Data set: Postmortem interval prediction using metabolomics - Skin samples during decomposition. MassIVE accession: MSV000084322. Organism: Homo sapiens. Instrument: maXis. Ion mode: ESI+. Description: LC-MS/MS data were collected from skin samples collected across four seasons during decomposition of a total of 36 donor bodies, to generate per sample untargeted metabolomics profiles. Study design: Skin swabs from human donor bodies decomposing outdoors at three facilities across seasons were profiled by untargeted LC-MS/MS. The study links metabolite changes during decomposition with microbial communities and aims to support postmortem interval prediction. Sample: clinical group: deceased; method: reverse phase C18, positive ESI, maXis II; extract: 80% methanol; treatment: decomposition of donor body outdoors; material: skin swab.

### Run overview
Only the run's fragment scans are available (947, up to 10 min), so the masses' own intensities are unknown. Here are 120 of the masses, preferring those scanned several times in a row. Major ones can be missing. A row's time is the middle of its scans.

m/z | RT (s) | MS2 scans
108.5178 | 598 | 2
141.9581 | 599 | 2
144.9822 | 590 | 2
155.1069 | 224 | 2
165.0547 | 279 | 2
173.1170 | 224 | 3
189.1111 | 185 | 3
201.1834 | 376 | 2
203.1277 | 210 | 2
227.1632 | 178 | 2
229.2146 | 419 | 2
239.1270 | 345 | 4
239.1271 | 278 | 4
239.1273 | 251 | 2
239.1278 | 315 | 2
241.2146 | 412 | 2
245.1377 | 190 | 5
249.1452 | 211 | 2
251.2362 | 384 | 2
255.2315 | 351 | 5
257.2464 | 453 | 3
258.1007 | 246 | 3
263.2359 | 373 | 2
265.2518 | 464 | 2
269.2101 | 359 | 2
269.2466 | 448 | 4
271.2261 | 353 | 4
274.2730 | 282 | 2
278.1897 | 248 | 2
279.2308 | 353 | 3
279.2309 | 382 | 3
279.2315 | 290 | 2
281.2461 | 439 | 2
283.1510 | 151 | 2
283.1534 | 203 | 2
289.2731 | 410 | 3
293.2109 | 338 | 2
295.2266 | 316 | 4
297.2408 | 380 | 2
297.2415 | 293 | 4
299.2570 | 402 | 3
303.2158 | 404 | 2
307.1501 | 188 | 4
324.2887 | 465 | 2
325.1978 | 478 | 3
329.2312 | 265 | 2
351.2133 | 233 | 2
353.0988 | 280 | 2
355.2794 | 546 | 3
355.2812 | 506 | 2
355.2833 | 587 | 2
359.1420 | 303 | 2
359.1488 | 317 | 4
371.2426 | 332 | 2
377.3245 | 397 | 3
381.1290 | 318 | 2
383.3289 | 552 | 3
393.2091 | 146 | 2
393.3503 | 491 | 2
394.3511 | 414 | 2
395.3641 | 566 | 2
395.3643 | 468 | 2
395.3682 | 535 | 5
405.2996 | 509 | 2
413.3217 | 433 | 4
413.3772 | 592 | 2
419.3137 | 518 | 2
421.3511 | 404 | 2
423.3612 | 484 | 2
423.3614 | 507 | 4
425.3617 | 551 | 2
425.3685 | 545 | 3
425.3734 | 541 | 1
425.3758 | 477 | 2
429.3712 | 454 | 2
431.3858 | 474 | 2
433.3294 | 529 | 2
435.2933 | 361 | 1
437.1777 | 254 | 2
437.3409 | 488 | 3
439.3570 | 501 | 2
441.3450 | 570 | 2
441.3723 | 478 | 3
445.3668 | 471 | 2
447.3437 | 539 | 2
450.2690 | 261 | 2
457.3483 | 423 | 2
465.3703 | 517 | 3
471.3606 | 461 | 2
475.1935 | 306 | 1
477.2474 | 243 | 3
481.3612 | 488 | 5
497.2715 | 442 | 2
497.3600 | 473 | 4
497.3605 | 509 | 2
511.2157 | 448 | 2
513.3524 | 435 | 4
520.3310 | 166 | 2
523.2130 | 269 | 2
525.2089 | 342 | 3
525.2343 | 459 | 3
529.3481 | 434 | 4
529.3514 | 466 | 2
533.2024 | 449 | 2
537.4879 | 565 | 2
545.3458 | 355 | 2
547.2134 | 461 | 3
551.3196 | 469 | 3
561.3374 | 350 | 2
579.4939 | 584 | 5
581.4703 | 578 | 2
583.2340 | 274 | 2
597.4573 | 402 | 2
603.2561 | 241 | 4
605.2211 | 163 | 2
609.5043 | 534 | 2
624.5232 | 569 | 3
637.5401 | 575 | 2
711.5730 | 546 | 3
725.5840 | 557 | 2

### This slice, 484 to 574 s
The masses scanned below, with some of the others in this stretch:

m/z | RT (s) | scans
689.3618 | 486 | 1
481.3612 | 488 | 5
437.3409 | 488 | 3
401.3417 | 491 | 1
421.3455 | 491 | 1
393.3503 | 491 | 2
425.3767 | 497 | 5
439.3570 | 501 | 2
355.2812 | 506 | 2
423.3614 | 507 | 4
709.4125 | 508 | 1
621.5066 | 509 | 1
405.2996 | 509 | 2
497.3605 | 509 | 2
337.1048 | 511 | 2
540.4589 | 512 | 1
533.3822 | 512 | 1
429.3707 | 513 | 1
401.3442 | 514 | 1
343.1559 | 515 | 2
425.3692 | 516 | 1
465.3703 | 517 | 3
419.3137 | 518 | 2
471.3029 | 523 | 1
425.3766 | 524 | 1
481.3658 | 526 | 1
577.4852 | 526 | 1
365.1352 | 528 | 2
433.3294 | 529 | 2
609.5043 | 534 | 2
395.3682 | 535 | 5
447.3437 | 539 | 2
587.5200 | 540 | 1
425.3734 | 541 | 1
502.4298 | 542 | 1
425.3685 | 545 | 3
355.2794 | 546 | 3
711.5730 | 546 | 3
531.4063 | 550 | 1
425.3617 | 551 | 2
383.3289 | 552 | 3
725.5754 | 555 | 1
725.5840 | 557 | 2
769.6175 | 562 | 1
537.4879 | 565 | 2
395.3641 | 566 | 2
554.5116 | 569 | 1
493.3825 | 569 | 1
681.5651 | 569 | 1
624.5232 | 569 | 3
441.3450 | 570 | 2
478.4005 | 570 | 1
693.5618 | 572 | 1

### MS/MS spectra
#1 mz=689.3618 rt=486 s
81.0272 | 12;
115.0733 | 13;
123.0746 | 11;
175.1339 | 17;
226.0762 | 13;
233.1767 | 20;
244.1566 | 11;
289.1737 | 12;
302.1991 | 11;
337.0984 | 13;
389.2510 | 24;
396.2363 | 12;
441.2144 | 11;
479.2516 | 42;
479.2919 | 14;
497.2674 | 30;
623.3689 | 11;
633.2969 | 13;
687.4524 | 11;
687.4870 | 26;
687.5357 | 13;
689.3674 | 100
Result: Neutral losses: C4H8 to 633.2969. Formula: undetermined. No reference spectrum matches.

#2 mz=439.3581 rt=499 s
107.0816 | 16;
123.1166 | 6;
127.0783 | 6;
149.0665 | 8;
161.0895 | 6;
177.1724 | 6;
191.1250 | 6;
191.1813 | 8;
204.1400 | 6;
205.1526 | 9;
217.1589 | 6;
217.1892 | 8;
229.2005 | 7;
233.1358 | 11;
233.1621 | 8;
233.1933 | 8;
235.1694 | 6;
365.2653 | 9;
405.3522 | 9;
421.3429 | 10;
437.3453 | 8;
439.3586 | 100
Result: Best ion formula, uncertain: C30H47O2+. A better scan would help confirm this.

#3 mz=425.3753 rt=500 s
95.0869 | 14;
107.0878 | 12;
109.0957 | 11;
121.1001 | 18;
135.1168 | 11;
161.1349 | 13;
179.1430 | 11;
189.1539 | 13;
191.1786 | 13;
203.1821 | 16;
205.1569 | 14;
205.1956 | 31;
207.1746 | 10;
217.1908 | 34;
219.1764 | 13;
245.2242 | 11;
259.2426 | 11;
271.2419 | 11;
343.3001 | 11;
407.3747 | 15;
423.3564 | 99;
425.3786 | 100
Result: Best ion formula, uncertain: C30H49O+.

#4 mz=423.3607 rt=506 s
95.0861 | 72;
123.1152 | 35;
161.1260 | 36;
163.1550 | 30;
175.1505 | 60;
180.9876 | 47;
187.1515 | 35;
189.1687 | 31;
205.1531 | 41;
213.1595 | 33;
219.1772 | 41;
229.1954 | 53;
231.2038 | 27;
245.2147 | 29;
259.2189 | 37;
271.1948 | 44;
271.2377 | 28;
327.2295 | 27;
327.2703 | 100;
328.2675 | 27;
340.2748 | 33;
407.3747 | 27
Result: Fragments with one fitting formula: 163.1550 C6H19N4O+, 95.0861 C7H11+. Formula: undetermined. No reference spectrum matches.

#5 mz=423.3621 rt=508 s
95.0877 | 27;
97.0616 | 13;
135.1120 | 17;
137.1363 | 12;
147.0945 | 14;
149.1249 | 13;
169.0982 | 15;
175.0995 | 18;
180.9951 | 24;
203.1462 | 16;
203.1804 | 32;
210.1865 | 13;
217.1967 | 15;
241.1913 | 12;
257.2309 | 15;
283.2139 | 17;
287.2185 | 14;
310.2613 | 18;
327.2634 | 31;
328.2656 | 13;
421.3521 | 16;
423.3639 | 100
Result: Best ion formula, uncertain: C30H47O+. A better scan would help confirm this. Some main peaks are unassigned, so the spectrum may be mixed.

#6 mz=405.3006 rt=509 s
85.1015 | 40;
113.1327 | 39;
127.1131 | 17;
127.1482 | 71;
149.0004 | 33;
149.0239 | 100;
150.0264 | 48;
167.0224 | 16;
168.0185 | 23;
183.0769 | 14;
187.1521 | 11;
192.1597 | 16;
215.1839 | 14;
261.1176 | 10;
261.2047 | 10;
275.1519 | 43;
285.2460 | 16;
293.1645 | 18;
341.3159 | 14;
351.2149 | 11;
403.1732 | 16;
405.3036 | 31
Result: Best ion formula, uncertain: C25H41O4+.

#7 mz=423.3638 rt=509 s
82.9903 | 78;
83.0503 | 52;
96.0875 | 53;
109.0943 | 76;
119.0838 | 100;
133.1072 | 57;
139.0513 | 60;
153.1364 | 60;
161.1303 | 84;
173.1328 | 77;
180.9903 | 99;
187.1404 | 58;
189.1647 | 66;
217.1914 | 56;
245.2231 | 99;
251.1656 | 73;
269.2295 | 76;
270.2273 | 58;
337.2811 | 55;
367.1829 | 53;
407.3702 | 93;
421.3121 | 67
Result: Best ion formula, uncertain: C30H47O+. A better scan would help confirm this. Some main peaks are unassigned, so the spectrum may be mixed.

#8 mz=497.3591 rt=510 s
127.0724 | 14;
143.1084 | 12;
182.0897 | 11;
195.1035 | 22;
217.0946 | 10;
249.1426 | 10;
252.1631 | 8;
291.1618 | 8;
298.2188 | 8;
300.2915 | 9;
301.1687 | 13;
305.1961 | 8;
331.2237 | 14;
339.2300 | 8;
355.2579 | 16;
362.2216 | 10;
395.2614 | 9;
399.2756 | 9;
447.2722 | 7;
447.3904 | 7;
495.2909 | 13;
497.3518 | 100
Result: Fragments with one fitting formula: 143.1084 C8H15O2+. Formula: undetermined. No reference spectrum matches.

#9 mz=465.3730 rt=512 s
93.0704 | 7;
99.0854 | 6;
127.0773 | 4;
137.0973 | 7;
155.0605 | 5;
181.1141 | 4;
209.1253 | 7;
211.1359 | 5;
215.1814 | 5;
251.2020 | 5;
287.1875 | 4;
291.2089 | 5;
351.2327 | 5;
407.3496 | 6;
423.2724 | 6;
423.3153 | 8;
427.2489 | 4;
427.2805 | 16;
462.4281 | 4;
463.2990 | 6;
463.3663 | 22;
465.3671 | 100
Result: Best ion formula, uncertain: C30H50NaO2+. This ion alone may not settle the call.

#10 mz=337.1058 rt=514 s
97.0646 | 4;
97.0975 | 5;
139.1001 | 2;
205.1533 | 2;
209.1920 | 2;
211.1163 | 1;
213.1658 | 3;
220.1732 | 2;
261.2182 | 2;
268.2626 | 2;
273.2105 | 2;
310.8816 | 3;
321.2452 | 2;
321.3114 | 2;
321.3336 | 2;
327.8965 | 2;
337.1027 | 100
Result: Best ion formula, uncertain: C18H18NaO5+. This ion alone may not settle the call.

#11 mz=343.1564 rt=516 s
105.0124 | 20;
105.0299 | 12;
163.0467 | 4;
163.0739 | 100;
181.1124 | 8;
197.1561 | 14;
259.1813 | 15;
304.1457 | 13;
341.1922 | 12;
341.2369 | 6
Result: [M+H]+ of C20H22O5, probably Di(propylene glycol) dibenzoate, CC(COCC(C)OC(=O)c1ccccc1)OC(=O)c1ccccc1. A better scan would help confirm this. Confidence 0.75.
Chance of each structure for C20H22O5 [M+H]+:
  Di(propylene glycol) dibenzoate, CC(COCC(C)OC(=O)c1ccccc1)OC(=O)c1ccccc1, p=0.75
  2-(2-benzoyloxypropoxy)propyl benzoate, CC(COC(=O)c1ccccc1)OCC(C)OC(=O)c1ccccc1, p=0.03
  not listed, p=0.22
Annotated peaks:
  163.0739 C10H11O2+ (*CC(C)OC(=O)c1ccccc1)

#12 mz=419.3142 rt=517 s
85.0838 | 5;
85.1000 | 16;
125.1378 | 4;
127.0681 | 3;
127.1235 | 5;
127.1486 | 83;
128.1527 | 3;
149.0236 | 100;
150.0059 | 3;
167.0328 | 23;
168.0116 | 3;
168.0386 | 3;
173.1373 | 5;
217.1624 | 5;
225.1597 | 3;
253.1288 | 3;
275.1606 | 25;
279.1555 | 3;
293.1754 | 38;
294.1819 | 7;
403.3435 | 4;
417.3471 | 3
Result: [M+H]+ of C26H42O4; a weak lead is Diisononyl phthalate, CC(C)CCCCCCOC(=O)c1ccccc1C(=O)OCCCCCCC(C)C or something close to it. Confidence 0.62. Class: Benzene and substituted derivatives.
Chance of each structure for C26H42O4 [M+H]+:
  Diisononyl phthalate, CC(C)CCCCCCOC(=O)c1ccccc1C(=O)OCCCCCCC(C)C, p=0.42
  Bis(3,5,5-trimethylhexyl) phthalate, CC(CCOC(=O)c1ccccc1C(=O)OCCC(C)CC(C)(C)C)CC(C)(C)C, p=0.06
  Di(2,6-dimethyl-4-heptyl) phthalate, CC(C)CC(CC(C)C)OC(=O)c1ccccc1C(=O)OC(CC(C)C)CC(C)C, p=0.03
  bis(4,6-dimethylheptyl) benzene-1,2-dicarboxylate, CC(C)CC(C)CCCOC(=O)c1ccccc1C(=O)OCCCC(C)CC(C)C, p=0.03
  not listed, p=0.46
Annotated peaks:
  293.1754 C17H25O4+
  167.0328 C8H7O4+
  149.0236 C8H5O3+
  127.1486 C9H19+
  85.1000 C6H13+

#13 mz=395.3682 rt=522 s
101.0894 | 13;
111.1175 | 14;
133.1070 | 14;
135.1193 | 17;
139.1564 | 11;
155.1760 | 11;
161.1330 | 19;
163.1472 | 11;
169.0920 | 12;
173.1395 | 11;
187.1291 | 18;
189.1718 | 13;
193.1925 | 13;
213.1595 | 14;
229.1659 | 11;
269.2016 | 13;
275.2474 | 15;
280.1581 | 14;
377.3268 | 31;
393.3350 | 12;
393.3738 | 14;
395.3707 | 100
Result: Best ion formula, uncertain: C29H47+. A better scan would help confirm this. Some main peaks are unassigned, so the spectrum may be mixed.

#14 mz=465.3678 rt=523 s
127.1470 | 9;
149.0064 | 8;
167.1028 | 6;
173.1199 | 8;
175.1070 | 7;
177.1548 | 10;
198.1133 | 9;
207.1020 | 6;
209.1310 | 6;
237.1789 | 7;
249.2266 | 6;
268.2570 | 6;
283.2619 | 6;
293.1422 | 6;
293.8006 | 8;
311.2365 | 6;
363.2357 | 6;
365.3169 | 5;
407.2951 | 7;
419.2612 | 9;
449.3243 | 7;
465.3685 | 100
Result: The ion is C30H50NaO2+. This ion alone may not settle the call.

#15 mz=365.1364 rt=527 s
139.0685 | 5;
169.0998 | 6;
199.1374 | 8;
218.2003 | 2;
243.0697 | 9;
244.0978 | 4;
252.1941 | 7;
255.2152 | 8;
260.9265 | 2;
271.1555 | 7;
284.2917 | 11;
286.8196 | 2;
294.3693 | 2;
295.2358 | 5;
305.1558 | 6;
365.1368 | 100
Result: Best ion formula, uncertain: C20H22NaO5+. This ion alone may not settle the call.

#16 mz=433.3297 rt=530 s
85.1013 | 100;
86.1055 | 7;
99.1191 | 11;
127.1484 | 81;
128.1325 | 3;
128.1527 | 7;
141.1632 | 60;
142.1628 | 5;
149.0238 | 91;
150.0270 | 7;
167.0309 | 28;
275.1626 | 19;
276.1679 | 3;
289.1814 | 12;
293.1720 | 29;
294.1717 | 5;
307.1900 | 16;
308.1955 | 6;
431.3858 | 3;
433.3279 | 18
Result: Likely formula C27H44O4 ([M+H]+, ion C27H45O4+). Confidence 0.95. Class: Benzene and substituted derivatives.
Annotated peaks:
  433.3279 precursor
  307.1900 C18H27O4+
  293.1720 C17H25O4+
  289.1814 C18H25O3+
  275.1626 C17H23O3+
  149.0238 C8H5O3+
  141.1632 C10H21+
  127.1484 C9H19+
  85.1013 C6H13+

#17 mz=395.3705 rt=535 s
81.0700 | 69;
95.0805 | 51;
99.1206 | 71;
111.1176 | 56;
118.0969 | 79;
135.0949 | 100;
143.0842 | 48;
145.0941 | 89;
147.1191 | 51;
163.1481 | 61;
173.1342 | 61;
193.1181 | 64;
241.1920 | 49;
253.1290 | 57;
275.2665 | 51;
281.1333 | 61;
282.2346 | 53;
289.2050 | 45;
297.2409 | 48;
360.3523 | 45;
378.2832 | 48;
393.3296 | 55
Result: Fragments with one fitting formula: 118.0969 C4H12N3O+, 111.1176 C8H15+. Formula: undetermined. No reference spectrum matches.

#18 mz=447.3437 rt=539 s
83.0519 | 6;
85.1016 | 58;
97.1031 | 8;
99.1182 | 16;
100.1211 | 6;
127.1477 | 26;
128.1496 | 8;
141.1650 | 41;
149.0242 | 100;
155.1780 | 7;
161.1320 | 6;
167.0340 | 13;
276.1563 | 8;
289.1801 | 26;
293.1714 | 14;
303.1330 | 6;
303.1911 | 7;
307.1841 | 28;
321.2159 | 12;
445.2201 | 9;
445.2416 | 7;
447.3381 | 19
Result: The ion is C28H47O4+. Confidence 0.97. Class: Benzene and substituted derivatives.
Annotated peaks:
  289.1801 C18H25O3+
  167.0340 C8H7O4+
  161.1320 C12H17+
  155.1780 C11H23+
  149.0242 C8H5O3+
  141.1650 C10H21+
  127.1477 C9H19+
  99.1182 C7H15+
  85.1016 C6H13+

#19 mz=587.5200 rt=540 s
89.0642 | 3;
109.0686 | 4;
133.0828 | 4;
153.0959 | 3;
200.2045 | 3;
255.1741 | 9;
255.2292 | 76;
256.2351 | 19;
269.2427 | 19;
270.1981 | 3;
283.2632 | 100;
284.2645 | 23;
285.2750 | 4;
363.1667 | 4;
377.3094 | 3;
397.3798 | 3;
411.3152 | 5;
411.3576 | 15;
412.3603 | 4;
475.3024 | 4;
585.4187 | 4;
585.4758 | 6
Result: Formula: undetermined. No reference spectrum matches.

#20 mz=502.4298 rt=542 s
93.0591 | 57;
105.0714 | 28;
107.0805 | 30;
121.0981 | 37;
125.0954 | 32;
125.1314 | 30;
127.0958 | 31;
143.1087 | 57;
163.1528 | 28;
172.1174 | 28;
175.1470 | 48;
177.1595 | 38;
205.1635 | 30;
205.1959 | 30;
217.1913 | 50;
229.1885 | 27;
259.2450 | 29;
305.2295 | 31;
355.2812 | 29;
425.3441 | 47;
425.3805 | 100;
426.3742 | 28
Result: Fragments with one fitting formula: 125.1314 C9H17+, 107.0805 C3H11N2O2+. Formula: undetermined. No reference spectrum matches.

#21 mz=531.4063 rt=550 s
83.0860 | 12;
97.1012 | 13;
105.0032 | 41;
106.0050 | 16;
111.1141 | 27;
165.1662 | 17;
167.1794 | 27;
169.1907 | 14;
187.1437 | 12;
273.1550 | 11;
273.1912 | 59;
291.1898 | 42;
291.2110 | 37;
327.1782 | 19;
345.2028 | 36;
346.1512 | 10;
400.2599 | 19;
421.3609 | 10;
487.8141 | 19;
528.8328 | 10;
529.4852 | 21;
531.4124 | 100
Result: Likely formula C30H58O5S ([M+H]+, ion C30H59O5S+).

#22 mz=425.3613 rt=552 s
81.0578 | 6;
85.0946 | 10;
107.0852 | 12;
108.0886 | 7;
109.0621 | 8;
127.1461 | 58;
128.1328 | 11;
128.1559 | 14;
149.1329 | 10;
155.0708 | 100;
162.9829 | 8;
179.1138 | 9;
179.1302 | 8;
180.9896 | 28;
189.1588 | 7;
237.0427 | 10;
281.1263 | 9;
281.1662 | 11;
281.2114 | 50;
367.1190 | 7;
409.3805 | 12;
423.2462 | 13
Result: Tentatively DINCH, CC(C)CCCCCCOC(=O)C1CCCCC1C(=O)OCCCCCCC(C)C (C26H48O4, [M+H]+). Confidence 0.60.
Chance of each structure for C26H48O4 [M+H]+:
  DINCH, CC(C)CCCCCCOC(=O)C1CCCCC1C(=O)OCCCCCCC(C)C, p=0.60
  dinonyl cyclohexane-1,2-dicarboxylate, CCCCCCCCCOC(=O)C1CCCCC1C(=O)OCCCCCCCCC, p=0.13
  not listed, p=0.27
Annotated peaks:
  281.2114 C17H29O3+
  155.0708 C8H11O3+
  149.1329 C11H17+
  107.0852 C8H11+

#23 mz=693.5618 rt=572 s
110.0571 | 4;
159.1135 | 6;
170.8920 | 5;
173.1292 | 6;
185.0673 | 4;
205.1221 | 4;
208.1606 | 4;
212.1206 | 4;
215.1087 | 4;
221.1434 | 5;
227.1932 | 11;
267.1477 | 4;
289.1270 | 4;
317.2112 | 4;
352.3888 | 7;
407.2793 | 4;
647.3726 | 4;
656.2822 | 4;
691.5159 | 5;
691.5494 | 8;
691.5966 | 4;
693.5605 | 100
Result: Best ion formula, uncertain: C38H78NO9+. The selected precursor is its M+1 isotope peak.

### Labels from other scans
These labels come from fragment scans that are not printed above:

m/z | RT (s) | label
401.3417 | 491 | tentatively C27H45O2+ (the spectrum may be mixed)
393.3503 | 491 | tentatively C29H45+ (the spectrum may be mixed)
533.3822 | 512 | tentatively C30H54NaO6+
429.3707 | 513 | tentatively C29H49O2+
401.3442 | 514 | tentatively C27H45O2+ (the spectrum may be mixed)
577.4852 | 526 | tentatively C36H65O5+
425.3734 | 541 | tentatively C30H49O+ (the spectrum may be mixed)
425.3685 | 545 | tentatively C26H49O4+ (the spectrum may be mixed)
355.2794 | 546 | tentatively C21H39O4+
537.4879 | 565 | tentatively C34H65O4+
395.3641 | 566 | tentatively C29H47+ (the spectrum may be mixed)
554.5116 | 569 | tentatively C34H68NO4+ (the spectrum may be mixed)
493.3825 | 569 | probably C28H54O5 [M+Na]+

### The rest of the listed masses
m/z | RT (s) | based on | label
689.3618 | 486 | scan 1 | unlabelled
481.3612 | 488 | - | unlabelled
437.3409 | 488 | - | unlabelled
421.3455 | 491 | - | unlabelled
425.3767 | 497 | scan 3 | tentatively C30H49O+
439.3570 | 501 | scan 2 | tentatively C30H47O2+
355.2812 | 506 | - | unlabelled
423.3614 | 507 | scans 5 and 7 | tentatively C30H47O+ (the spectrum may be mixed)
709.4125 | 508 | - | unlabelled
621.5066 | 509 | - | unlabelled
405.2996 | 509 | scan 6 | tentatively C25H41O4+
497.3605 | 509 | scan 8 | unlabelled
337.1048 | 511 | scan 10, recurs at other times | tentatively C18H18NaO5+ (perhaps background, or a peak's tail)
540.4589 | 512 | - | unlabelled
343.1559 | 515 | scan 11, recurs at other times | likely Di(propylene glycol) dibenzoate, C20H22O5 [M+H]+, usually a lab contaminant (perhaps background, or a peak's tail)
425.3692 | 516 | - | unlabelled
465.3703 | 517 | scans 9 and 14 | tentatively C30H50NaO2+
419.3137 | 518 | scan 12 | tentatively Diisononyl phthalate or an isomer, C26H42O4 [M+H]+, usually a lab contaminant
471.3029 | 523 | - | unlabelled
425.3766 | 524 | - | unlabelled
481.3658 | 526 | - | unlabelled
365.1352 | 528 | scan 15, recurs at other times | tentatively C20H22NaO5+ (perhaps background, or a peak's tail)
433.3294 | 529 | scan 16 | probably C27H44O4 [M+H]+
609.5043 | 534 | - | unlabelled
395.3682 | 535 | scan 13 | tentatively C29H47+ (the spectrum may be mixed)
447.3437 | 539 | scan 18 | C28H47O4+
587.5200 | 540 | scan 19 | unlabelled
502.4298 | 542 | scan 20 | unlabelled
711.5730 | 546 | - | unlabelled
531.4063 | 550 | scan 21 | probably C30H58O5S [M+H]+
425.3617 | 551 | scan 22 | tentatively DINCH, C26H48O4 [M+H]+, usually a lab contaminant
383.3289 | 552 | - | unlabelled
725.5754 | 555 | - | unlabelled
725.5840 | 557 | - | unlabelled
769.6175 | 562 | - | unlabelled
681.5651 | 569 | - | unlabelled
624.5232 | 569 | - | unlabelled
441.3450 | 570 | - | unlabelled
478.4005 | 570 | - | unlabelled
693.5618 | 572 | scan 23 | perhaps an isotope peak of C38H78NO9+